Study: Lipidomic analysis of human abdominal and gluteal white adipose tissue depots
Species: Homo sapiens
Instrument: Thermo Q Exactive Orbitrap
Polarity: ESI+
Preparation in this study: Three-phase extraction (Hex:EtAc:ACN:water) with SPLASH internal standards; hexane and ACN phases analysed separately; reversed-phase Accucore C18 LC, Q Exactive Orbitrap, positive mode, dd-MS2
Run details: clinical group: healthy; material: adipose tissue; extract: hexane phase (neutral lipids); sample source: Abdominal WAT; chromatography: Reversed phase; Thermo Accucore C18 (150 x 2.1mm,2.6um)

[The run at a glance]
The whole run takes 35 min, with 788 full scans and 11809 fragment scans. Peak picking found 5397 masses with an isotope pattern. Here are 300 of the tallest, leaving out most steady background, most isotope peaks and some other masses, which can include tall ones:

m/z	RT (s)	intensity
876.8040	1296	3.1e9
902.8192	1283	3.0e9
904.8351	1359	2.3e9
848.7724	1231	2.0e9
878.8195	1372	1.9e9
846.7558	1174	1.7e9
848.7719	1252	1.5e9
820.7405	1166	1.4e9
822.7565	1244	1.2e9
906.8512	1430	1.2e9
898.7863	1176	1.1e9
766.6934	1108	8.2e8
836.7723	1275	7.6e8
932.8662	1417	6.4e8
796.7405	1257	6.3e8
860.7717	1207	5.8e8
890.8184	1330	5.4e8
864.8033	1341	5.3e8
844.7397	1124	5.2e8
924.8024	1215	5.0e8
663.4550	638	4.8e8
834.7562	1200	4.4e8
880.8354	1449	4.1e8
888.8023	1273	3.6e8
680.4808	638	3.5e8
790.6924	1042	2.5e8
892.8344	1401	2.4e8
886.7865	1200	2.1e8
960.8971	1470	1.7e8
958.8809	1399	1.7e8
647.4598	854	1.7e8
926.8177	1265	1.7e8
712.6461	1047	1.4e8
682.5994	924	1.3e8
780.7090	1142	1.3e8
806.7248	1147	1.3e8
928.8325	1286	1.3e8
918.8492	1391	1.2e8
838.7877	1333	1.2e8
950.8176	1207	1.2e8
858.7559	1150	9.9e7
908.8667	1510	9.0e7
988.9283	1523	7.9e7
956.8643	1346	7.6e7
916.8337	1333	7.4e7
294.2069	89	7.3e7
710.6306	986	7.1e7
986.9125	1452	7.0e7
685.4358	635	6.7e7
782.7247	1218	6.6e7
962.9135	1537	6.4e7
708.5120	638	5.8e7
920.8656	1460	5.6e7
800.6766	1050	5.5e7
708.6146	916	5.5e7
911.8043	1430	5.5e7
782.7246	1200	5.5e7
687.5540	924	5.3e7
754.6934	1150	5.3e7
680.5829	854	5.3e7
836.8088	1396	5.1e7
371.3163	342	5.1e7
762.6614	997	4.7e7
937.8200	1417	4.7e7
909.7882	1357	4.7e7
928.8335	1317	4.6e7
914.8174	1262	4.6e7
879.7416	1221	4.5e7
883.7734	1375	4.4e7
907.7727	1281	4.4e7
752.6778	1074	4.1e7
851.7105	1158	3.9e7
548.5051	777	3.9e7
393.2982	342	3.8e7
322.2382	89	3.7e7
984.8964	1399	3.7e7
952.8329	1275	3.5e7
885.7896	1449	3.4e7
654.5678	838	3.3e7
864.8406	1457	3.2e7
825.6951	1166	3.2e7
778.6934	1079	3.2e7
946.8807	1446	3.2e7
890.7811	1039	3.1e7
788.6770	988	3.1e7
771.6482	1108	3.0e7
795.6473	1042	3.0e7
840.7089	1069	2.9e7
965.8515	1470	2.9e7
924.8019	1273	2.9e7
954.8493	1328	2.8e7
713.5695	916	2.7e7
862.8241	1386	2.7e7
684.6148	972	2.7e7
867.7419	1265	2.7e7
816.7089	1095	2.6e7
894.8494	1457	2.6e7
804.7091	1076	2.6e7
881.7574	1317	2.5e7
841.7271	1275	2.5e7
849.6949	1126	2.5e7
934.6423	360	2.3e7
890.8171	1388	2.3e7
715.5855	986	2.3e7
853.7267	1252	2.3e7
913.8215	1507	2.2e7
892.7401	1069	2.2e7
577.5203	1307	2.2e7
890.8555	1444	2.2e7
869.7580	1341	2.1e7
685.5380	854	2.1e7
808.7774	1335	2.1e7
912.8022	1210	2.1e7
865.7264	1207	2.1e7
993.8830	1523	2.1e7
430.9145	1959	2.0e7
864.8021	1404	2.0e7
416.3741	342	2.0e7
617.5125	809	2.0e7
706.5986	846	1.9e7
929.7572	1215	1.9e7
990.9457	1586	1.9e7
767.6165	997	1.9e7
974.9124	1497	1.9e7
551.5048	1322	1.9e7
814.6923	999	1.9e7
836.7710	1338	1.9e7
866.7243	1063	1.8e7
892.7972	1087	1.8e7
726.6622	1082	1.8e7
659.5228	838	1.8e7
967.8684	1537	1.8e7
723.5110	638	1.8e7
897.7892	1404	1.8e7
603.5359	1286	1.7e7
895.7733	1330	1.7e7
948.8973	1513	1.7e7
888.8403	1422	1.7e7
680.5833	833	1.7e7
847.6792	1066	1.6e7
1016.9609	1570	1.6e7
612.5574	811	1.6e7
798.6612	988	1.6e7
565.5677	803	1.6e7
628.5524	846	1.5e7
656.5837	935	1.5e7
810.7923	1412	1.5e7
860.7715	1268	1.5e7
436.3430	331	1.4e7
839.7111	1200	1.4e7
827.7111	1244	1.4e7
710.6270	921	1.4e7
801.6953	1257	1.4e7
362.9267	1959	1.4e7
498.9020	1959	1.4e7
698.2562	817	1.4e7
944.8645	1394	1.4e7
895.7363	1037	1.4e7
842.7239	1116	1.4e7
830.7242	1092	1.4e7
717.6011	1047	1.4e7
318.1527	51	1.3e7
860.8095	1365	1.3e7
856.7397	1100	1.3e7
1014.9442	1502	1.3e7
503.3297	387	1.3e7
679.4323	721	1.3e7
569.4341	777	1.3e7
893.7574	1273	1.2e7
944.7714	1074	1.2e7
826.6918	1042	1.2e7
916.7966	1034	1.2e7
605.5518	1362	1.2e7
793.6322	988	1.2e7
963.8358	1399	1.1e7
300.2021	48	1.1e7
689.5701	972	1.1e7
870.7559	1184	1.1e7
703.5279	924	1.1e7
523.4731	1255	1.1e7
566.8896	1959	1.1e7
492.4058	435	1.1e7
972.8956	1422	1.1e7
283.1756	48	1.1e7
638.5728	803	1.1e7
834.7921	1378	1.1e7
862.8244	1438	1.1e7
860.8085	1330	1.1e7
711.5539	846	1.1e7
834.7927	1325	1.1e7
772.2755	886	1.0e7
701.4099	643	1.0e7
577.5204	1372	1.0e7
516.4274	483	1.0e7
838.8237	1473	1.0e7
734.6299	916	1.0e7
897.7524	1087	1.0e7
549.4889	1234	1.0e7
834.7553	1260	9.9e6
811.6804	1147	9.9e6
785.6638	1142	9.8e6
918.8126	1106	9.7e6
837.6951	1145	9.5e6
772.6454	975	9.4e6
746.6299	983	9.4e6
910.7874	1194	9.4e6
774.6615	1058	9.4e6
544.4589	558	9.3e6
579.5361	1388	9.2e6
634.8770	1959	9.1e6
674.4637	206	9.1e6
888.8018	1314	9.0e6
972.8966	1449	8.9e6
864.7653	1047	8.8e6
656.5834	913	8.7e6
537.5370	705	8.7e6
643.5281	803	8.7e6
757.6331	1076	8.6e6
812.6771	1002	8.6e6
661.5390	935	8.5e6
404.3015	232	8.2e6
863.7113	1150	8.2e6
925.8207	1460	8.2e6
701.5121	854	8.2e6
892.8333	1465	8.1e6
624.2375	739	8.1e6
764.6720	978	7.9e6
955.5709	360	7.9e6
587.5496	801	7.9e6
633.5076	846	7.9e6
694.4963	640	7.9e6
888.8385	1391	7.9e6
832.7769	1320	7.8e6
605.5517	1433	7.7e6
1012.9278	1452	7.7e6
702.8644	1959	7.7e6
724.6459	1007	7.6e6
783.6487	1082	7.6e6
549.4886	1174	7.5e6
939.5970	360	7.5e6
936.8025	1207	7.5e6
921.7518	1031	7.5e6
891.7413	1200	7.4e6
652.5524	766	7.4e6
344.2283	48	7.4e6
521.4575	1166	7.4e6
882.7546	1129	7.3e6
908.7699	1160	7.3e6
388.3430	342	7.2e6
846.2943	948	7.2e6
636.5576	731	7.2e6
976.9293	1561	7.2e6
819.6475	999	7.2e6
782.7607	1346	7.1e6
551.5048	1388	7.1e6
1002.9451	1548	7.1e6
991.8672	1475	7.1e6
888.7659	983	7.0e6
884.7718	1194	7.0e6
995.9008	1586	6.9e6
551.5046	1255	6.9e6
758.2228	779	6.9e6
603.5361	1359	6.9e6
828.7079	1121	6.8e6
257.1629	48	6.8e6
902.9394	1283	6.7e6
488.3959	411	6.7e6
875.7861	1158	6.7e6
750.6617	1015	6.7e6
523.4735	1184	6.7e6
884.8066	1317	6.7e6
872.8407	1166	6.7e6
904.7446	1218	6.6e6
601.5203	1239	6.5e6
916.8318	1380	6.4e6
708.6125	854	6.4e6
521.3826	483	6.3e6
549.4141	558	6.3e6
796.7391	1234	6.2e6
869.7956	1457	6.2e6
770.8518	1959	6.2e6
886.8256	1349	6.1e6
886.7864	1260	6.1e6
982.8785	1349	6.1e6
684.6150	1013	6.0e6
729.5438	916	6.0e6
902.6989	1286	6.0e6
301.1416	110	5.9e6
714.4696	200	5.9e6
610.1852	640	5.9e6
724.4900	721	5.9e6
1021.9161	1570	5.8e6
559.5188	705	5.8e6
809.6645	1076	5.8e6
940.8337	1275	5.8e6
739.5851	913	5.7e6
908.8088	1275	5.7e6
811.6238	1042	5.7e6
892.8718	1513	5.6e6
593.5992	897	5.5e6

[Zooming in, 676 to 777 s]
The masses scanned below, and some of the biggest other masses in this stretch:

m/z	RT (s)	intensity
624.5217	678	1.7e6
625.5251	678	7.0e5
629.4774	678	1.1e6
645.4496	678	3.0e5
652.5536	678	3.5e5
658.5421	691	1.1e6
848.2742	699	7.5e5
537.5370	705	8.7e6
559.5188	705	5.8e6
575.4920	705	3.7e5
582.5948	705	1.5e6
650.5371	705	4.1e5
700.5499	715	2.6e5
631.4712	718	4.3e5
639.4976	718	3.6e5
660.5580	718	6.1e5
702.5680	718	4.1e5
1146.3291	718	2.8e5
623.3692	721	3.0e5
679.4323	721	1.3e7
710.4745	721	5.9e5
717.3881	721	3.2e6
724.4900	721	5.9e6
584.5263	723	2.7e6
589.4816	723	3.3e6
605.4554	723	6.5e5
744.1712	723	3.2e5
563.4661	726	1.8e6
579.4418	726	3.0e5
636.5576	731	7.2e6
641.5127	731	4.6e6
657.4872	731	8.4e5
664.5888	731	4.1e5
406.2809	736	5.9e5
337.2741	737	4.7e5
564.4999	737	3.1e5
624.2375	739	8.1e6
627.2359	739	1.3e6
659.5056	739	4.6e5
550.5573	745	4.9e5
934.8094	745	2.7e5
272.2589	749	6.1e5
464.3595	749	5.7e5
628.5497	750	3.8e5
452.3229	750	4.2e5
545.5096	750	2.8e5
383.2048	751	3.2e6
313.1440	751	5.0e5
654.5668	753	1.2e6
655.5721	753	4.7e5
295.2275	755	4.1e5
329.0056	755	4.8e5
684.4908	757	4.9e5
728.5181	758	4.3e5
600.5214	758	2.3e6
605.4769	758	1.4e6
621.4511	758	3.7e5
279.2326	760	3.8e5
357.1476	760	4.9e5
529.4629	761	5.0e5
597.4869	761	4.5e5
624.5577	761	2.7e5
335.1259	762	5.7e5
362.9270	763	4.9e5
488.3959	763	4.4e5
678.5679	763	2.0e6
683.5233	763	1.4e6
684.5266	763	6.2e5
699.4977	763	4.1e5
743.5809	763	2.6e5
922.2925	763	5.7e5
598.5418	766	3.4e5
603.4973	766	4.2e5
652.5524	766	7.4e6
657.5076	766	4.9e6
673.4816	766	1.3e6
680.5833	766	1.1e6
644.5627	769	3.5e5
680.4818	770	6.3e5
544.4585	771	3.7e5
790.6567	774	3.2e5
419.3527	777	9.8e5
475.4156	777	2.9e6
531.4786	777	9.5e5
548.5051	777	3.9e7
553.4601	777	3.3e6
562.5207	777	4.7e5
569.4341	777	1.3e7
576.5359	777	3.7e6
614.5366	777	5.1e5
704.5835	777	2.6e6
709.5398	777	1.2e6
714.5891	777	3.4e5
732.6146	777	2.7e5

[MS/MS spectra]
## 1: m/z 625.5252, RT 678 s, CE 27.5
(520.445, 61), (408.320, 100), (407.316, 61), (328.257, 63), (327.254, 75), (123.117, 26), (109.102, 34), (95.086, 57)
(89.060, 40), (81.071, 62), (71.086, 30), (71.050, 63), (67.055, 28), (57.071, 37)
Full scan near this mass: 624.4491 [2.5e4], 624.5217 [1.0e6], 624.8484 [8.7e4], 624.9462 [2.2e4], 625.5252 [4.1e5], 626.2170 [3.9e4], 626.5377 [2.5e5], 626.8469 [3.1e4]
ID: Best ion formula, uncertain: C37H70NO6+. Likely class: Glycerolipids. What was isolated is the M+1 isotope of that ion.

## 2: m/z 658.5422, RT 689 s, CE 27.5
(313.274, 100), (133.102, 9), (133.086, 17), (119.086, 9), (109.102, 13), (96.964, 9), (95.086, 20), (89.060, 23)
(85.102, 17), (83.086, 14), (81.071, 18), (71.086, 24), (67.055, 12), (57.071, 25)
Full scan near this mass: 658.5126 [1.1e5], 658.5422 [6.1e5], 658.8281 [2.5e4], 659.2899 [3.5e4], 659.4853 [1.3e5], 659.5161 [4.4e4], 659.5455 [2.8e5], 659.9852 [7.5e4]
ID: C41H72NO5+; most likely C41H68O5 as [M+NH4]+. No structure assigned. Likely class: Glycerolipids.
Peaks: 313.274 = C19H37O3+ | 133.102 = C10H13+ | 119.086 = C9H11+ | 109.102 = C8H13+ | 95.086 = C7H11+ | 85.102 = C6H13+ | 83.086 = C6H11+ | 81.071 = C6H9+ | 71.086 = C5H11+ | 67.055 = C5H7+ | 57.071 = C4H9+

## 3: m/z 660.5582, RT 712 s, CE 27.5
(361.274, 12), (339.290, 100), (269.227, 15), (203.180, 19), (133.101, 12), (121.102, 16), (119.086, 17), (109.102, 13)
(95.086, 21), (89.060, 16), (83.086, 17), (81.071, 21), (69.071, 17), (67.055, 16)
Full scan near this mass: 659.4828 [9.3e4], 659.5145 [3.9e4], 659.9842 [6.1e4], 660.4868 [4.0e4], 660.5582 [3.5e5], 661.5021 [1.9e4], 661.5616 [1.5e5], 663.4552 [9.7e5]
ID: C41H74NO5+; most likely C41H70O5 as [M+NH4]+. No structure assigned. Likely class: Glycerolipids.
Peaks: 339.290 = C21H39O3+ | 269.227 = C20H29+ | 203.180 = C15H23+ | 133.101 = C10H13+ | 119.086 = C9H11+ | 109.102 = C8H13+ | 95.086 = C7H11+ | 83.086 = C6H11+ | 81.071 = C6H9+ | 69.071 = C5H9+ | 67.055 = C5H7+

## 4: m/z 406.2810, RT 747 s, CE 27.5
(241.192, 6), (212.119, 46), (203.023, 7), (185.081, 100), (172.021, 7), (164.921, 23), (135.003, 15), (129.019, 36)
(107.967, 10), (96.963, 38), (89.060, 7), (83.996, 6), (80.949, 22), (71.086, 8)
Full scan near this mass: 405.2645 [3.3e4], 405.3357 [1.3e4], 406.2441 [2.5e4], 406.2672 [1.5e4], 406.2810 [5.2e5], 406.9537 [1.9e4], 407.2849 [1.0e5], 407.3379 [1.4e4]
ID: C20H40NO7+; most likely C20H36O7 as [M+NH4]+. No structure assigned.

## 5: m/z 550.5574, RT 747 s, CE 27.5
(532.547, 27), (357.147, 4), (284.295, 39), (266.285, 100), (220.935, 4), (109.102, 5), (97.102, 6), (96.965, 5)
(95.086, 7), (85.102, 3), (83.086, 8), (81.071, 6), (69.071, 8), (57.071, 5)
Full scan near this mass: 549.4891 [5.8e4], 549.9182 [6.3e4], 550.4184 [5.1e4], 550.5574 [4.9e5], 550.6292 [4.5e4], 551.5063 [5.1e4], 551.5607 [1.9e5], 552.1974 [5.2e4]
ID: Ion formula C36H72NO2+; adduct and structure open.
Peaks: 532.547 = C36H70NO+ (H2O lost) | 284.295 = C18H38NO+ | 266.285 = C18H36N+ | 109.102 = C8H13+ | 97.102 = C7H13+ | 95.086 = C7H11+ | 83.086 = C6H11+ | 81.071 = C6H9+ | 69.071 = C5H9+ | 57.071 = C4H9+

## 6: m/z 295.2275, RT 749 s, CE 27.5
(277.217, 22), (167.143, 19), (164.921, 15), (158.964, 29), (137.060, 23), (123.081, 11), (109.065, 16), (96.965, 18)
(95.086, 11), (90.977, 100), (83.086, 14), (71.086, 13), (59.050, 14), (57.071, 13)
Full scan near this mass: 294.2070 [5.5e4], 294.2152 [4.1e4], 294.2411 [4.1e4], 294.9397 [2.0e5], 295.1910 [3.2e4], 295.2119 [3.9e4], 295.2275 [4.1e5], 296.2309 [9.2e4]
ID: C18H31O3+; most likely C18H30O3 as [M+H]+. No structure assigned.
Peaks: 277.217 = C18H29O2+ (H2O lost) | 167.143 = C11H19O+ | 137.060 = C8H9O2+ | 123.081 = C8H11O+ | 109.065 = C7H9O+ | 95.086 = C7H11+ | 83.086 = C6H11+ | 71.086 = C5H11+ | 59.050 = C3H7O+ | 57.071 = C4H9+

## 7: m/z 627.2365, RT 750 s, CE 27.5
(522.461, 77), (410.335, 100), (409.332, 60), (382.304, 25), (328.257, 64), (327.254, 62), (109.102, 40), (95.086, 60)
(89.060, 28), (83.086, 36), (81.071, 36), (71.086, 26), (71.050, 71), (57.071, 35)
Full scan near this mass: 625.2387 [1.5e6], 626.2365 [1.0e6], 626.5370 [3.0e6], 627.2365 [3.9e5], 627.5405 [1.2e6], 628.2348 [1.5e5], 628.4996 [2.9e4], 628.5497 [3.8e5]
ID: By mass alone: 109.102 C8H13+, 95.086 C7H11+, 89.060 C4H9O2+, 83.086 C6H11+, 81.071 C6H9+, 71.086 C5H11+, 71.050 C4H7O+, 57.071 C4H9+. No confident formula. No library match. The spectrum may be mixed.

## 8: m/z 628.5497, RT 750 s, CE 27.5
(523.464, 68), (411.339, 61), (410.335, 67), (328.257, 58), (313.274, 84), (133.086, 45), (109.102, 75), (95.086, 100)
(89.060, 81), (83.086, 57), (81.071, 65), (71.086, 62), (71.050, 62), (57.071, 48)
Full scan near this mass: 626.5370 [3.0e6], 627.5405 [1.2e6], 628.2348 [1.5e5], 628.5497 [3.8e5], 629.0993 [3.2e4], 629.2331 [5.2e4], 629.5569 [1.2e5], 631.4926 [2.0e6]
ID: Ion formula C37H74NO6+; adduct and structure open. Likely class: Glycerolipids.
Peaks: 109.102 = C8H13+ | 95.086 = C7H11+ | 83.086 = C6H11+ | 81.071 = C6H9+ | 71.086 = C5H11+ | 71.050 = C4H7O+ | 57.071 = C4H9+

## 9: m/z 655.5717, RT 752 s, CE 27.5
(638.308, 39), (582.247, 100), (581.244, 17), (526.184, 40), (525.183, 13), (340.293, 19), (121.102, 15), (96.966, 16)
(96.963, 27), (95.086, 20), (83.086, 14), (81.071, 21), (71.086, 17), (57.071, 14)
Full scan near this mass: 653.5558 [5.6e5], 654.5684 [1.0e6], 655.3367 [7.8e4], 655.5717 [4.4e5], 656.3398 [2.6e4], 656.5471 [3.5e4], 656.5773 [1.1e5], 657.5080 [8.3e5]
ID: By mass alone: 95.086 C7H11+, 83.086 C6H11+, 81.071 C6H9+, 71.086 C5H11+, 57.071 C4H9+. No confident formula. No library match.

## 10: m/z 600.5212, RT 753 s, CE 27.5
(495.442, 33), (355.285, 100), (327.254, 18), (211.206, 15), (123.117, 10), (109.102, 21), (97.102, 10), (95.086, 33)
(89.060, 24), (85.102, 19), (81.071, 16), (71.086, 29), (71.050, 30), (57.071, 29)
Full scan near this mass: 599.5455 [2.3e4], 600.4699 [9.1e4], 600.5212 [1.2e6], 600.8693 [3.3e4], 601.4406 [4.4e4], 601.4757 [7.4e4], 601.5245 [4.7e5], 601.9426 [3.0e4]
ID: C35H70NO6+; most likely C35H66O6 as [M+NH4]+. No structure assigned. Likely class: Glycerolipids.
Peaks: 495.442 = C31H59O4+ | 355.285 = C21H39O4+ | 327.254 = C19H35O4+ | 211.206 = C14H27O+ | 109.102 = C8H13+ | 97.102 = C7H13+ | 95.086 = C7H11+ | 85.102 = C6H13+ | 81.071 = C6H9+ | 71.086 = C5H11+ | 71.050 = C4H7O+ | 57.071 = C4H9+

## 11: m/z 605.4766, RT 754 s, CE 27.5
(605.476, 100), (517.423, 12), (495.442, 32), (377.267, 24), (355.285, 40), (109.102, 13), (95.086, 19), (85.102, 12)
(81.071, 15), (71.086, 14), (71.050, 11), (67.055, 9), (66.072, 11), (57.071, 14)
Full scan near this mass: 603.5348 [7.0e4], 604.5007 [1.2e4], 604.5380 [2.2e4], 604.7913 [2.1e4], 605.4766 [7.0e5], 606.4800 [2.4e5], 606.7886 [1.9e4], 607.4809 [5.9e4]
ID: Elutes with scan 10, and together they fit one molecule, C35H66O6, as [M+NH4]+ there and [M+Na]+ here. That would make the ion C35H66NaO6+.
Peaks: 605.476 = C35H66NaO6+ precursor | 355.285 = C19H40NaO4+ | 109.102 = C8H13+ | 95.086 = C7H11+ | 85.102 = C6H13+ | 81.071 = C6H9+ | 71.086 = C5H11+ | 71.050 = C4H7O+ | 67.055 = C5H7+ | 57.071 = C4H9+

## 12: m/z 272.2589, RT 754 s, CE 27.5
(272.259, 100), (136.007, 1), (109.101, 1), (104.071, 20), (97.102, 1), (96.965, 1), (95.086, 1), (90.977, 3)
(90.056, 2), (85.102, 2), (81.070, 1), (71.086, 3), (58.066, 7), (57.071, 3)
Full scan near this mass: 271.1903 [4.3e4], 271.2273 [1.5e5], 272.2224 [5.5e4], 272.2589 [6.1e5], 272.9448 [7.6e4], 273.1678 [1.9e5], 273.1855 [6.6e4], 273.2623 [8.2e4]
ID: [M+H]+ of C16H33NO2; probably 2-(Dodecyldimethylammonio)acetate, CCCCCCCCCCCC[N+](C)(C)CC(=O)[O-] or a near isomer.
Peaks: 272.259 = C16H34NO2+ precursor | 109.101 = C8H13+ | 104.071 = C4H10NO2+ | 97.102 = C7H13+ | 95.086 = C7H11+ | 90.056 = C3H8NO2+ | 85.102 = C6H13+ | 81.070 = C6H9+ | 71.086 = C5H11+ | 58.066 = C3H8N+ | 57.071 = C4H9+

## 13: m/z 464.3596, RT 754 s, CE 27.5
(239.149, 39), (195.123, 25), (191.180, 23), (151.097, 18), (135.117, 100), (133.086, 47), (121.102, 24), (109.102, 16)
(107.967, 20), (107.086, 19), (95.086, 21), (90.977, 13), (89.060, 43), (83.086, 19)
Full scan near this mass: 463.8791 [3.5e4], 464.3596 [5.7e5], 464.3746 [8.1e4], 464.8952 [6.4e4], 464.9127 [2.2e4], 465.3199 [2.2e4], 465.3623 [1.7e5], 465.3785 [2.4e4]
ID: Best ion formula, uncertain: C24H50NO7+. This spectrum alone may not be enough to confirm it.
Possible structures for C24H46O7 [M+NH4]+ (probability): Tetraethylene glycol di(2-ethylhexanoate), CCCCC(CC)C(=O)OCCOCCOCCOCCOC(=O)C(CC)CCCC, p=0.48 | 2-[2-[2-(2-octanoyloxyethoxy)ethoxy]ethoxy]ethyl octanoate, CCCCCCCC(=O)OCCOCCOCCOCCOC(=O)CCCCCCC, p=0.03 | none of these, p=0.49
Peaks: 239.149 = C10H23O6+ | 195.123 = C8H19O5+ | 191.180 = C14H23+ | 151.097 = C6H15O4+ | 109.102 = C8H13+ | 107.086 = C8H11+ | 95.086 = C7H11+ | 83.086 = C6H11+

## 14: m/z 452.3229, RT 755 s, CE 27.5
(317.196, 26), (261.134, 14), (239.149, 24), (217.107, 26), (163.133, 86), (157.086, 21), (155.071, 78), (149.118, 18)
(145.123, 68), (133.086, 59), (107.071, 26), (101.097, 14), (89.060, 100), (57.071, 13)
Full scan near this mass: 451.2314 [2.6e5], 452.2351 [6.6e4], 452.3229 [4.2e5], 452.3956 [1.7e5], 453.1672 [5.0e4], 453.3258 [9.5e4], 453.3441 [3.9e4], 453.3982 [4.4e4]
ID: [M+NH4]+ of C22H42O8, probably Bis[2-(2-butoxyethoxy)ethyl] hexandioate, CCCCOCCOCCOC(=O)CCCCC(=O)OCCOCCOCCCC.
Possible structures for C22H42O8 [M+NH4]+ (probability): Bis[2-(2-butoxyethoxy)ethyl] hexandioate, CCCCOCCOCCOC(=O)CCCCC(=O)OCCOCCOCCCC, p=0.72 | none of these, p=0.28
Peaks: 217.107 = C10H17O5+ | 163.133 = C8H19O3+ (*OCCOCCOCCCC) | 157.086 = C8H13O3+ | 155.071 = C8H11O3+ | 145.123 = C8H17O2+ (*CCOCCOCCCC) | 133.086 = C6H13O3+ | 107.071 = C4H11O3+ | 101.097 = C6H13O+ (*CCOCCCC) | 89.060 = C4H9O2+ | 57.071 = C4H9+ (*CCCC)

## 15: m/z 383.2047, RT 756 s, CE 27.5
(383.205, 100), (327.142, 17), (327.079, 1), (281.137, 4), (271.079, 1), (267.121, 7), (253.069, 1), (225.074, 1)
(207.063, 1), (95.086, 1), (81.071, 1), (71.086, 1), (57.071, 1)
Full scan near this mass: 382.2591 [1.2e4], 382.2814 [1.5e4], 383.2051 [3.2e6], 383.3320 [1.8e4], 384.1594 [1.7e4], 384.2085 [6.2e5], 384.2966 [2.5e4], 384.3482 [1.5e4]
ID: [M+Na]+ of C18H32O7, probably Tributyl citrate, CCCCOC(=O)CC(O)(CC(=O)OCCCC)C(=O)OCCCC. Likely class: Carboxylic acids and derivatives.
Possible structures for C18H32O7 [M+Na]+ (probability): Tributyl citrate, CCCCOC(=O)CC(O)(CC(=O)OCCCC)C(=O)OCCCC, p=0.89 | tris(2-methylpropyl) 2-hydroxypropane-1,2,3-tricarboxylate, CC(C)COC(=O)CC(O)(CC(=O)OCC(C)C)C(=O)OCC(C)C, p=0.06 | none of these, p=0.05
Peaks: 383.205 = C18H32NaO7+ precursor | 327.142 = C14H24NaO7+ (C4H8 lost) | 281.137 = C13H22NaO5+ | 271.079 = C10H16NaO7+ | 267.121 = C12H20NaO5+ | 253.069 = C10H14NaO6+ | 207.063 = C9H12NaO4+ | 95.086 = C7H11+ | 81.071 = C6H9+ | 71.086 = C5H11+ | 57.071 = C4H9+ (*CCCC)

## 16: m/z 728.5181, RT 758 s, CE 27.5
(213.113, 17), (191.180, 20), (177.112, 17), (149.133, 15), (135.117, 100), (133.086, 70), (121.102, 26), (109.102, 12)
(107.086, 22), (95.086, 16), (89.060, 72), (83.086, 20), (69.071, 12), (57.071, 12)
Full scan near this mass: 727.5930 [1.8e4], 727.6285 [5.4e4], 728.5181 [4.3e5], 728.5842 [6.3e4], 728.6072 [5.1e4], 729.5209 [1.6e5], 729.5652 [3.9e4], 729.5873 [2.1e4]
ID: Best ion formula, uncertain: C36H74NO13+. This spectrum alone may not be enough to confirm it.
Possible structures for C36H70O13 [M+NH4]+ (probability): CCCCCCCCCC(=O)OCCOCCOCCOCCOCCOCCOCCOCCOCCOCCOC(=O)CCCCC, p=0.12 | CCCCC(CC)C(=O)OCCOCCOCCOCCOCCOCCOCCOCCOCCOCCOC(=O)C(CC)CCCC, p=0.08 | CCCCCCCC(=O)OCCOCCOCCOCCOCCOCCOCCOCCOCCOCCOC(=O)C(CC)CCCC, p=0.04 | none of these, p=0.76
Peaks: 213.113 = C11H17O4+ | 191.180 = C14H23+ | 177.112 = C8H17O4+ | 133.086 = C6H13O3+ | 109.102 = C8H13+ | 107.086 = C8H11+ | 95.086 = C7H11+ | 89.060 = C4H9O2+ | 83.086 = C6H11+ | 69.071 = C5H9+ | 57.071 = C4H9+

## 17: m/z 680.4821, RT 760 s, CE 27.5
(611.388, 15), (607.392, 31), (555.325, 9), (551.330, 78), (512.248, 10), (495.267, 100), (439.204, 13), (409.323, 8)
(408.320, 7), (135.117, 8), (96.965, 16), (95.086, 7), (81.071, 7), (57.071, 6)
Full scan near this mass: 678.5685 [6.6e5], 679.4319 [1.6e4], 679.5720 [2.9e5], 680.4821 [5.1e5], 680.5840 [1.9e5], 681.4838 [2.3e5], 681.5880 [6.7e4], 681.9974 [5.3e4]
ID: [M+NH4]+ of C42H63O4P; a weak lead is Tris(2,4-di-tert-butylphenyl)phosphate, CC(C)(C)c1ccc(OP(=O)(Oc2ccc(C(C)(C)C)cc2C(C)(C)C)Oc2ccc(C(C)(C)C)cc2C(C)(C)C)c(C(C)(C)C)c1 or something close to it. Likely class: Organic phosphoric acids and derivatives.
Possible structures for C42H63O4P [M+NH4]+ (probability): Tris(2,4-di-tert-butylphenyl)phosphate, CC(C)(C)c1ccc(OP(=O)(Oc2ccc(C(C)(C)C)cc2C(C)(C)C)Oc2ccc(C(C)(C)C)cc2C(C)(C)C)c(C(C)(C)C)c1, p=0.30 | none of these, p=0.70
Peaks: 607.392 = C38H56O4P+ (C4H11N lost) | 551.330 = C34H48O4P+ | 495.267 = C30H40O4P+ | 95.086 = C7H11+ | 81.071 = C6H9+ | 57.071 = C4H9+

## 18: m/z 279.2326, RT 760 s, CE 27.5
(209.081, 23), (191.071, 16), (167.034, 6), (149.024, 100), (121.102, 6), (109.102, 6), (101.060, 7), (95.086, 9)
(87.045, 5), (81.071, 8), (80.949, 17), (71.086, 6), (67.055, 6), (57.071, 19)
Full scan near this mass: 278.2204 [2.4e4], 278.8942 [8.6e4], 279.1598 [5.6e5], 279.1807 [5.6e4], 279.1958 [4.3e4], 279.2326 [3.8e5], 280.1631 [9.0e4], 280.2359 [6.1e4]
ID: Ion formula C18H31O2+; adduct and structure open. This ion alone may not settle the call. Some main peaks are unassigned, so the spectrum may be mixed. The spectrum may be mixed.

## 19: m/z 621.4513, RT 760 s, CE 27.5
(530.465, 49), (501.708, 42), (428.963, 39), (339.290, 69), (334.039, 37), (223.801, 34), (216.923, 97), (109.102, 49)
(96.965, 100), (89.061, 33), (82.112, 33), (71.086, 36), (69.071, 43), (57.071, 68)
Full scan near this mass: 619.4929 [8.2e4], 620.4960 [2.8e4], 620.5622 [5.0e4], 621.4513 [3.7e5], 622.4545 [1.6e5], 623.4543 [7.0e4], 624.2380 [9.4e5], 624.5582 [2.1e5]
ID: Elutes with scan 10, and the two masses fit one molecule, C35H66O6, as [M+NH4]+ there and [M+K]+ here. The ion is then C35H66KO6+.

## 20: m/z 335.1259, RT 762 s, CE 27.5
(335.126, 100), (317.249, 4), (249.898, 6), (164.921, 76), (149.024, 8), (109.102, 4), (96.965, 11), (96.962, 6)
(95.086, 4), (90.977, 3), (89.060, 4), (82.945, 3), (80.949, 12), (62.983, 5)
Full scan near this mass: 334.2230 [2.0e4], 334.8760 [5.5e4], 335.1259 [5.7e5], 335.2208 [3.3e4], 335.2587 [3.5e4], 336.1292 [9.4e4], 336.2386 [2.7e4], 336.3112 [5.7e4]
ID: Ion formula C19H20NaO4+; adduct and structure open. This ion alone may not settle the call.

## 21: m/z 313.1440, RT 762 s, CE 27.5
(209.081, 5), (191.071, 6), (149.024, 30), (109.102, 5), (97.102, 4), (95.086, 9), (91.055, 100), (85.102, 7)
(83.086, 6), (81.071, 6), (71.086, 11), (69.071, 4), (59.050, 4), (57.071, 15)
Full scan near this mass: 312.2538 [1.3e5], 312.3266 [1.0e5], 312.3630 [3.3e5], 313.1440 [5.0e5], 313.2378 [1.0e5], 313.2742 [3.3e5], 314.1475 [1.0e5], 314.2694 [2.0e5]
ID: [M+H]+ of C19H20O4; probably Benzyl butyl phthalate, CCCCOC(=O)c1ccccc1C(=O)OCc1ccccc1 or a near isomer. Likely class: Benzene and substituted derivatives. The spectrum may be mixed.
Peaks: 209.081 = C11H13O4+ | 191.071 = C11H11O3+ | 149.024 = C8H5O3+ | 109.102 = C8H13+ | 95.086 = C7H11+ | 91.055 = C7H7+ | 85.102 = C6H13+ | 83.086 = C6H11+ | 81.071 = C6H9+ | 71.086 = C5H11+ | 69.071 = C5H9+ | 57.071 = C4H9+

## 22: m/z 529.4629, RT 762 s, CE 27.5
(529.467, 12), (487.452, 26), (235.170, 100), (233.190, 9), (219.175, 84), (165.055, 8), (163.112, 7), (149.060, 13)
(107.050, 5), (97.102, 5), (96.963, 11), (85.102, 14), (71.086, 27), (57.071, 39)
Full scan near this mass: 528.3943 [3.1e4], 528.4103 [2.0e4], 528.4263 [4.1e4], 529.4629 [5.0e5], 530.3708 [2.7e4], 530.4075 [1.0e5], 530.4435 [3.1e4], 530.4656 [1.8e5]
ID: Best ion formula, uncertain: C35H61O3+.
Peaks: 529.467 = C35H61O3+ precursor | 487.452 = C33H59O2+ (C2H2O lost) | 235.170 = C15H23O2+ | 233.190 = C16H25O+ | 219.175 = C15H23O+ | 165.055 = C9H9O3+ | 163.112 = C11H15O+ | 149.060 = C9H9O2+ | 107.050 = C7H7O+ | 97.102 = C7H13+ | 85.102 = C6H13+ | 71.086 = C5H11+ | 57.071 = C4H9+

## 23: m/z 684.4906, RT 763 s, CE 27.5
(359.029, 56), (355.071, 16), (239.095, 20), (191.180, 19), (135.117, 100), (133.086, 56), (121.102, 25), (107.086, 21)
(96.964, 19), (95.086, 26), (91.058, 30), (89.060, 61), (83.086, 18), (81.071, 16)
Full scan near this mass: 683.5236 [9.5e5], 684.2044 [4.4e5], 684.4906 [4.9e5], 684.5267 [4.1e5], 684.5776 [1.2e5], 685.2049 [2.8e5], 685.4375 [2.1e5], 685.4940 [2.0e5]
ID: Best ion formula, uncertain: C34H70NO12+. This spectrum alone may not be enough to confirm it. The spectrum may be mixed.
Peaks: 239.095 = C15H13NO2+• | 191.180 = C14H23+ | 133.086 = C6H13O3+ | 107.086 = C8H11+ | 95.086 = C7H11+ | 89.060 = C4H9O2+ | 83.086 = C6H11+ | 81.071 = C6H9+

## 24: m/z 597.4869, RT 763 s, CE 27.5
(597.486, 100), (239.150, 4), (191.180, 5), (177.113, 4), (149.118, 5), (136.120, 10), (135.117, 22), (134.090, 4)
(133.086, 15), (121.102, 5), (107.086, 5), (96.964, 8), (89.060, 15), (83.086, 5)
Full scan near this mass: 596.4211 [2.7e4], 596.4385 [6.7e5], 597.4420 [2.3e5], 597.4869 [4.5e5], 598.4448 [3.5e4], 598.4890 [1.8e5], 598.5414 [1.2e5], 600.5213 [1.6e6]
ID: Best ion formula, uncertain: C37H66NaO4+. This ion alone may not settle the call.
Peaks: 597.486 = C37H66NaO4+ precursor | 191.180 = C14H23+ | 107.086 = C8H11+ | 83.086 = C6H11+

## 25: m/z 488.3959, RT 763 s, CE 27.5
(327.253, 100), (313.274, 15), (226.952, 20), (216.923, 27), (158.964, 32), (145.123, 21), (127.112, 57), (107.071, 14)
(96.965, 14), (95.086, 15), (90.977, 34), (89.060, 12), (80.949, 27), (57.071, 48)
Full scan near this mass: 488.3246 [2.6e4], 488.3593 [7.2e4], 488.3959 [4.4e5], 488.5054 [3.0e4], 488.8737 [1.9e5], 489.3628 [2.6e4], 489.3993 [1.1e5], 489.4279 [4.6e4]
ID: Ion formula C27H54NO6+; adduct and structure open.

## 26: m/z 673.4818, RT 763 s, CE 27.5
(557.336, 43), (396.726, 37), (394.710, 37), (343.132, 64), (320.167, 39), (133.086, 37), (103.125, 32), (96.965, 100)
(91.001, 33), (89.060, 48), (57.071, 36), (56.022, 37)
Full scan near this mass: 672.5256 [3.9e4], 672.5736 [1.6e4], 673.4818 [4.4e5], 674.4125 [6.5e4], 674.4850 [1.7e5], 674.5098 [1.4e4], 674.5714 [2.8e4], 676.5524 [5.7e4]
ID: Ion formula C39H70KO6+; adduct and structure open. This ion alone may not settle the call. Some main peaks are unassigned, so the spectrum may be mixed.

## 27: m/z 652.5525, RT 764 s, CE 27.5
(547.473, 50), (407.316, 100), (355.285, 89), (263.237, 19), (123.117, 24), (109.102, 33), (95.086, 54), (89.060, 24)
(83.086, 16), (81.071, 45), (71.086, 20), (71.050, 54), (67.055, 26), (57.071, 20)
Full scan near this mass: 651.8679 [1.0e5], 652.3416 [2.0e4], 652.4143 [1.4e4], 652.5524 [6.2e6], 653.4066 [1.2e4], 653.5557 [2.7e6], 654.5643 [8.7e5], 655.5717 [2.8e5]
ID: Comes out with scan 26, and together they fit one molecule, C39H70O6, as [M+K]+ there and [M+NH4]+ here. The ion is then C39H74NO6+.
Peaks: 547.473 = C35H63O4+ | 407.316 = C25H43O4+ | 355.285 = C21H39O4+ | 263.237 = C18H31O+ | 109.102 = C8H13+ | 95.086 = C7H11+ | 83.086 = C6H11+ | 81.071 = C6H9+ | 71.086 = C5H11+ | 71.050 = C4H7O+ | 67.055 = C5H7+ | 57.071 = C4H9+

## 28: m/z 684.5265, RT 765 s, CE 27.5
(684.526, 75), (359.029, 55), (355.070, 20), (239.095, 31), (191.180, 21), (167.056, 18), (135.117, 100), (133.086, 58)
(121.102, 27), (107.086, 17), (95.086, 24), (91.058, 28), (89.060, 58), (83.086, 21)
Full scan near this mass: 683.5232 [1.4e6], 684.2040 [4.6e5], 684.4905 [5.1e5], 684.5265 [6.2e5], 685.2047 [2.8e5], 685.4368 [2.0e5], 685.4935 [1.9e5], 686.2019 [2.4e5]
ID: Best ion formula, uncertain: C41H72NaO6+. The spectrum may be mixed.

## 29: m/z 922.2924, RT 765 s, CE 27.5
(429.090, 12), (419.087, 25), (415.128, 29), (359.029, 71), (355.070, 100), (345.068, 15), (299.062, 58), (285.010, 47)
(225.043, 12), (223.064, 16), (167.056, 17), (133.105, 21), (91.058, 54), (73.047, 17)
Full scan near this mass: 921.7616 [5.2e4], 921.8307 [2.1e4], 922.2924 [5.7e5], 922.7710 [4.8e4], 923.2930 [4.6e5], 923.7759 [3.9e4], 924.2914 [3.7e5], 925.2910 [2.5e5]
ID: Likely siloxane background ion.

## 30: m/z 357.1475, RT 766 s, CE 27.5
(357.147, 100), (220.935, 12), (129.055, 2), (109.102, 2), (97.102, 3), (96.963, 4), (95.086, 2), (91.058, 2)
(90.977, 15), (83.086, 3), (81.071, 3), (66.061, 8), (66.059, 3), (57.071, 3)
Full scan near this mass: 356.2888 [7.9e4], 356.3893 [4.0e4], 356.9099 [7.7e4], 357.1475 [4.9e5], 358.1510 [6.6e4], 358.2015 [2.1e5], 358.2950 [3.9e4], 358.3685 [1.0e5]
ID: By mass alone: 109.102 C8H13+, 97.102 C7H13+, 95.086 C7H11+, 83.086 C6H11+, 81.071 C6H9+, 57.071 C4H9+. No confident formula. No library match.

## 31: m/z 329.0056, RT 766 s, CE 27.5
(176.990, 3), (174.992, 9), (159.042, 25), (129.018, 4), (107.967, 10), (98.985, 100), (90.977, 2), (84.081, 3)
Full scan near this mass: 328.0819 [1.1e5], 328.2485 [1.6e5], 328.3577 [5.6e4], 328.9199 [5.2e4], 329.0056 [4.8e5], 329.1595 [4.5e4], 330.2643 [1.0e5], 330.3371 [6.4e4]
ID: Best ion formula, uncertain: C9H19Cl3O4P+. Likely class: Organic phosphoric acids and derivatives. What was isolated is the M+2 isotope of that ion.

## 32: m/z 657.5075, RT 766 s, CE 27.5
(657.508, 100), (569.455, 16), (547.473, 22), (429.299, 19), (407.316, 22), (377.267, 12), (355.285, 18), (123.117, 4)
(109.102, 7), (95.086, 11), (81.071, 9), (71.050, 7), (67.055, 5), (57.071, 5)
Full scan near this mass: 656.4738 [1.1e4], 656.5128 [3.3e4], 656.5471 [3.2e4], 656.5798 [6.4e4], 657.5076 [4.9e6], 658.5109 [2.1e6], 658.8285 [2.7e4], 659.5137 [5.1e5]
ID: Elutes with scan 26, and together they fit one molecule, C39H70O6, as [M+K]+ there and [M+Na]+ here. So this ion is probably C39H70NaO6+.
Peaks: 657.508 = C39H70NaO6+ precursor | 569.455 = C35H62NaO4+ (C4H8O2 lost) | 429.299 = C25H42NaO4+ | 377.267 = C21H38NaO4+ | 355.285 = C19H40NaO4+ | 109.102 = C8H13+ | 95.086 = C7H11+ | 81.071 = C6H9+ | 71.050 = C4H7O+ | 67.055 = C5H7+ | 57.071 = C4H9+

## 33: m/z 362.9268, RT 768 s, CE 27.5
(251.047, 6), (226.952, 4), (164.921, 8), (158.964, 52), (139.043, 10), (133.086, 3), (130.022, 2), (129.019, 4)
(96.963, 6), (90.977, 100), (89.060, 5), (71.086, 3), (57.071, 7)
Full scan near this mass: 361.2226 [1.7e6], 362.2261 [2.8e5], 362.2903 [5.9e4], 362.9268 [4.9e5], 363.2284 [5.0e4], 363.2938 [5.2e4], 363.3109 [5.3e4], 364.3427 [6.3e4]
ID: Likely salt cluster ion.

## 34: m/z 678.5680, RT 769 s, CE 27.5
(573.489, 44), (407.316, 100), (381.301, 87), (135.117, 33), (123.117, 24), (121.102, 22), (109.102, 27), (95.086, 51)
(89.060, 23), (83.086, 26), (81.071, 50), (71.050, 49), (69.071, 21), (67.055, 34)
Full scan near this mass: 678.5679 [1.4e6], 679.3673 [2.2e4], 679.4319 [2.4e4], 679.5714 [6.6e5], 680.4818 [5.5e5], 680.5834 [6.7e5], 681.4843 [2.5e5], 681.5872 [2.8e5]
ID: C41H76NO6+; most likely C41H72O6 as [M+NH4]+. No structure assigned. Likely class: Glycerolipids.
Peaks: 573.489 = C37H65O4+ | 407.316 = C25H43O4+ | 381.301 = C23H41O4+ | 109.102 = C8H13+ | 95.086 = C7H11+ | 83.086 = C6H11+ | 81.071 = C6H9+ | 71.050 = C4H7O+ | 69.071 = C5H9+ | 67.055 = C5H7+

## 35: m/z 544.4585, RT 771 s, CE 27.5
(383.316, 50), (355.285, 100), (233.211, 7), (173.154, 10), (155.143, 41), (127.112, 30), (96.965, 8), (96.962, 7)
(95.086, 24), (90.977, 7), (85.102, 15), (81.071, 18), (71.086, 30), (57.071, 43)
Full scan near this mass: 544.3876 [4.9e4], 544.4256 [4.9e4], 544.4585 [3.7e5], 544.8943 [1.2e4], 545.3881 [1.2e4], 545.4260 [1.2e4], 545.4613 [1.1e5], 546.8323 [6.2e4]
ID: C31H62NO6+; most likely C31H58O6 as [M+NH4]+. No structure assigned. Likely class: Glycerolipids.
Peaks: 383.316 = C23H43O4+ | 355.285 = C21H39O4+ | 233.211 = C13H29O3+ | 173.154 = C10H21O2+ | 155.143 = C10H19O+ | 127.112 = C8H15O+ | 95.086 = C7H11+ | 85.102 = C6H13+ | 81.071 = C6H9+ | 71.086 = C5H11+ | 57.071 = C4H9+

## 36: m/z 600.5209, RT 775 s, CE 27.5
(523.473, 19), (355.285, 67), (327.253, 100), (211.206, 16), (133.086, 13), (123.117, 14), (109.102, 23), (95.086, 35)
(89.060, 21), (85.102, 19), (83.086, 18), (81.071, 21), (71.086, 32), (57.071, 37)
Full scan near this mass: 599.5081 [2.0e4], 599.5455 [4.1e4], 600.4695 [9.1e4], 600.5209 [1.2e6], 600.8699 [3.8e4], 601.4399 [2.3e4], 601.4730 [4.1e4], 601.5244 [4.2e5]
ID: C35H70NO6+; most likely C35H66O6 as [M+NH4]+. No structure assigned. Likely class: Glycerolipids.
Peaks: 523.473 = C33H63O4+ (C2H7NO2 lost) | 327.253 = C19H35O4+ | 211.206 = C14H27O+ | 109.102 = C8H13+ | 95.086 = C7H11+ | 85.102 = C6H13+ | 83.086 = C6H11+ | 81.071 = C6H9+ | 71.086 = C5H11+ | 57.071 = C4H9+

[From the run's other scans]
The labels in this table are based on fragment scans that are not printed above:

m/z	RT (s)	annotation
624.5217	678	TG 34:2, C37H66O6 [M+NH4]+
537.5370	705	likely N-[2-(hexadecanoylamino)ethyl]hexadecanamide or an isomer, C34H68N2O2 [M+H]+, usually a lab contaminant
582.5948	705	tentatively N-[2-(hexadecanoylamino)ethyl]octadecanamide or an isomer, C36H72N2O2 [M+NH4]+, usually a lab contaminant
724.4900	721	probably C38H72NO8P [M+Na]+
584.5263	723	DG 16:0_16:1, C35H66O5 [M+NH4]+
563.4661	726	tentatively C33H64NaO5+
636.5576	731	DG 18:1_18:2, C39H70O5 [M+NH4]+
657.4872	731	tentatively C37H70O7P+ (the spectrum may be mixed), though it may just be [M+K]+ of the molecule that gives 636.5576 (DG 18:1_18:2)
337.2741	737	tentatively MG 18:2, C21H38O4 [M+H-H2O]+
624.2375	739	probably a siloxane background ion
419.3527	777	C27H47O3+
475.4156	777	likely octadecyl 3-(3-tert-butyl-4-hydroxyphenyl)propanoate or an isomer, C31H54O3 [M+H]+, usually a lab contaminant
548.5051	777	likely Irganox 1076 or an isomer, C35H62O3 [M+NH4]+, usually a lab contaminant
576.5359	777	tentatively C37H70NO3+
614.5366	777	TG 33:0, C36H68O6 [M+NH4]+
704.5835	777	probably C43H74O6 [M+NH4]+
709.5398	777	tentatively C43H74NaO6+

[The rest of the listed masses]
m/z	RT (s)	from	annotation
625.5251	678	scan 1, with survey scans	probably an isotope peak of 624.5217
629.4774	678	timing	probably [M+Na]+ of the molecule that gives 624.5217 (TG 34:2)
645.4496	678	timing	probably [M+K]+ of the molecule that gives 624.5217 (TG 34:2)
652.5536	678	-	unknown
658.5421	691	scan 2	probably C41H68O5 [M+NH4]+
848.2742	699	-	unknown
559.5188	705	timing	probably [M+Na]+ of the molecule that gives 537.5370 (likely N-[2-(hexadecanoylamino)ethyl]hexadecanamide or an isomer), usually a lab contaminant
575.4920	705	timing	probably [M+K]+ of the molecule that gives 537.5370 (likely N-[2-(hexadecanoylamino)ethyl]hexadecanamide or an isomer), usually a lab contaminant
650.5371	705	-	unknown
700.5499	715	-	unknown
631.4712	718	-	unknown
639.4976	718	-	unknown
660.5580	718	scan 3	probably C41H70O5 [M+NH4]+
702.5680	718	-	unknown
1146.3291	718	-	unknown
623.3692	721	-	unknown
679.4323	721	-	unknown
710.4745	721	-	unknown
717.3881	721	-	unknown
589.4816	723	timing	probably [M+Na]+ of the molecule that gives 584.5263 (DG 16:0_16:1)
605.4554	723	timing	probably [M+K]+ of the molecule that gives 584.5263 (DG 16:0_16:1)
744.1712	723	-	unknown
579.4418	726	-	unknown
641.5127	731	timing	probably [M+Na]+ of the molecule that gives 636.5576 (DG 18:1_18:2)
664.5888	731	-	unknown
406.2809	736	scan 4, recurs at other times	probably C20H36O7 [M+NH4]+ (perhaps background, or a peak's tail)
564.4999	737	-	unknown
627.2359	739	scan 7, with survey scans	probably an isotope peak of 624.2375
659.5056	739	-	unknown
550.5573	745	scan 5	C36H72NO2+
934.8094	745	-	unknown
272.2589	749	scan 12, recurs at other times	likely 2-(Dodecyldimethylammonio)acetate or an isomer, C16H33NO2 [M+H]+, usually a lab contaminant (perhaps background, or a peak's tail)
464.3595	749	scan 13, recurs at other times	tentatively C24H50NO7+ (perhaps background, or a peak's tail)
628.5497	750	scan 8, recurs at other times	C37H74NO6+ (perhaps background, or a peak's tail)
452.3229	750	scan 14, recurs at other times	likely Bis[2-(2-butoxyethoxy)ethyl] hexandioate, C22H42O8 [M+NH4]+, usually a lab contaminant (perhaps background, or a peak's tail)
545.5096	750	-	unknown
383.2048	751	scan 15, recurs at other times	likely Tributyl citrate, C18H32O7 [M+Na]+, usually a lab contaminant (perhaps background, or a peak's tail)
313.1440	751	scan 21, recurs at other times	likely Benzyl butyl phthalate or an isomer, C19H20O4 [M+H]+ (the spectrum may be mixed), usually a lab contaminant (perhaps background, or a peak's tail)
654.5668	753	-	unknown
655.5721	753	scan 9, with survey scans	probably an isotope peak of 654.5668
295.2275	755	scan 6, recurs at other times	probably C18H30O3 [M+H]+ (perhaps background, or a peak's tail)
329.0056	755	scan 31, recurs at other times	perhaps an isotope peak of C9H19Cl3O4P+ (perhaps background, or a peak's tail)
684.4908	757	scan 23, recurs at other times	tentatively C34H70NO12+ (the spectrum may be mixed) (perhaps background, or a peak's tail)
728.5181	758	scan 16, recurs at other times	tentatively C36H74NO13+ (perhaps background, or a peak's tail)
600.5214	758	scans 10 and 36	probably C35H66O6 [M+NH4]+
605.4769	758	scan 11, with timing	probably [M+Na]+ of the molecule that gives 600.5214 (C35H66O6)
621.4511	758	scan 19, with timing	probably [M+K]+ of the molecule that gives 600.5214 (C35H66O6)
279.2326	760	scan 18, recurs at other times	probably C18H31O2+ (the spectrum may be mixed) (perhaps background, or a peak's tail)
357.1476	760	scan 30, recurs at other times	unknown (perhaps background, or a peak's tail)
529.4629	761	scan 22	tentatively C35H61O3+
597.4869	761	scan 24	tentatively C37H66NaO4+
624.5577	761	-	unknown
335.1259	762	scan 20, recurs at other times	probably C19H20NaO4+ (perhaps background, or a peak's tail)
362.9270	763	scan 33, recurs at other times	probably a salt cluster ion (perhaps background, or a peak's tail)
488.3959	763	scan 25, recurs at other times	probably C27H54NO6+ (perhaps background, or a peak's tail)
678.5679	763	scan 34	probably C41H72O6 [M+NH4]+
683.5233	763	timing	probably [M+Na]+ of the molecule that gives 678.5679 (C41H72O6)
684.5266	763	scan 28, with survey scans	probably an isotope peak of 683.5233
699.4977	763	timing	probably [M+K]+ of the molecule that gives 678.5679 (C41H72O6)
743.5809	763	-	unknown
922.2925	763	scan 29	probably a siloxane background ion
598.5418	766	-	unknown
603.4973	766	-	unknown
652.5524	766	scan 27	tentatively C39H74NO6+, which with 657.5076 and 673.4816 fits [M+NH4]+ of C39H70O6
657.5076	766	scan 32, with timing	probably [M+Na]+ of the molecule that gives 652.5524 (tentatively C39H70O6)
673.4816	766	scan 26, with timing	probably [M+K]+ of the molecule that gives 652.5524 (tentatively C39H70O6)
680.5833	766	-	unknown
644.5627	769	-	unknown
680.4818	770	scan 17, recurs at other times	tentatively Tris(2,4-di-tert-butylphenyl)phosphate or an isomer, C42H63O4P [M+NH4]+, usually a lab contaminant (perhaps background, or a peak's tail)
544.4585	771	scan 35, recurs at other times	probably C31H58O6 [M+NH4]+ (perhaps background, or a peak's tail)
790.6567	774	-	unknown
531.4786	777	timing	probably [M+H]+ of the molecule that gives 548.5051 (likely Irganox 1076 or an isomer), usually a lab contaminant
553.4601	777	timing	probably [M+Na]+ of the molecule that gives 548.5051 (likely Irganox 1076 or an isomer), usually a lab contaminant
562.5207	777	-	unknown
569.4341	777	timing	probably [M+K]+ of the molecule that gives 548.5051 (likely Irganox 1076 or an isomer), usually a lab contaminant
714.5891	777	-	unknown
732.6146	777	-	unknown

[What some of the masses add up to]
- At 678 s, 3 masses probably come from one molecule, TG 34:2 (C37H66O6): 624.5217 [M+NH4]+, 629.4774 [M+Na]+ and 645.4496 [M+K]+.
- At 705 s, 3 masses probably come from one molecule, likely N-[2-(hexadecanoylamino)ethyl]hexadecanamide or an isomer (C34H68N2O2), usually a lab contaminant: 537.5370 [M+H]+, 559.5188 [M+Na]+ and 575.4920 [M+K]+.
- At 723 s, 3 masses probably come from one molecule, DG 16:0_16:1 (C35H66O5): 584.5263 [M+NH4]+, 589.4816 [M+Na]+ and 605.4554 [M+K]+.
- At 731 s, 2 masses probably come from one molecule, DG 18:1_18:2 (C39H70O5): 636.5576 [M+NH4]+ and 641.5127 [M+Na]+.
- At 758 s, 3 masses probably come from one molecule, C35H66O6: 600.5214 [M+NH4]+, 605.4769 [M+Na]+ and 621.4511 [M+K]+.
- At 763 s, 3 masses probably come from one molecule, C41H72O6: 678.5679 [M+NH4]+, 683.5233 [M+Na]+ and 699.4977 [M+K]+.
- At 766 s, 3 masses probably come from one molecule, C39H70O6: 652.5524 [M+NH4]+, 657.5076 [M+Na]+ and 673.4816 [M+K]+.
- At 777 s, 4 masses probably come from one molecule, likely Irganox 1076 or an isomer (C35H62O3), usually a lab contaminant: 548.5051 [M+NH4]+, 531.4786 [M+H]+, 553.4601 [M+Na]+ and 569.4341 [M+K]+.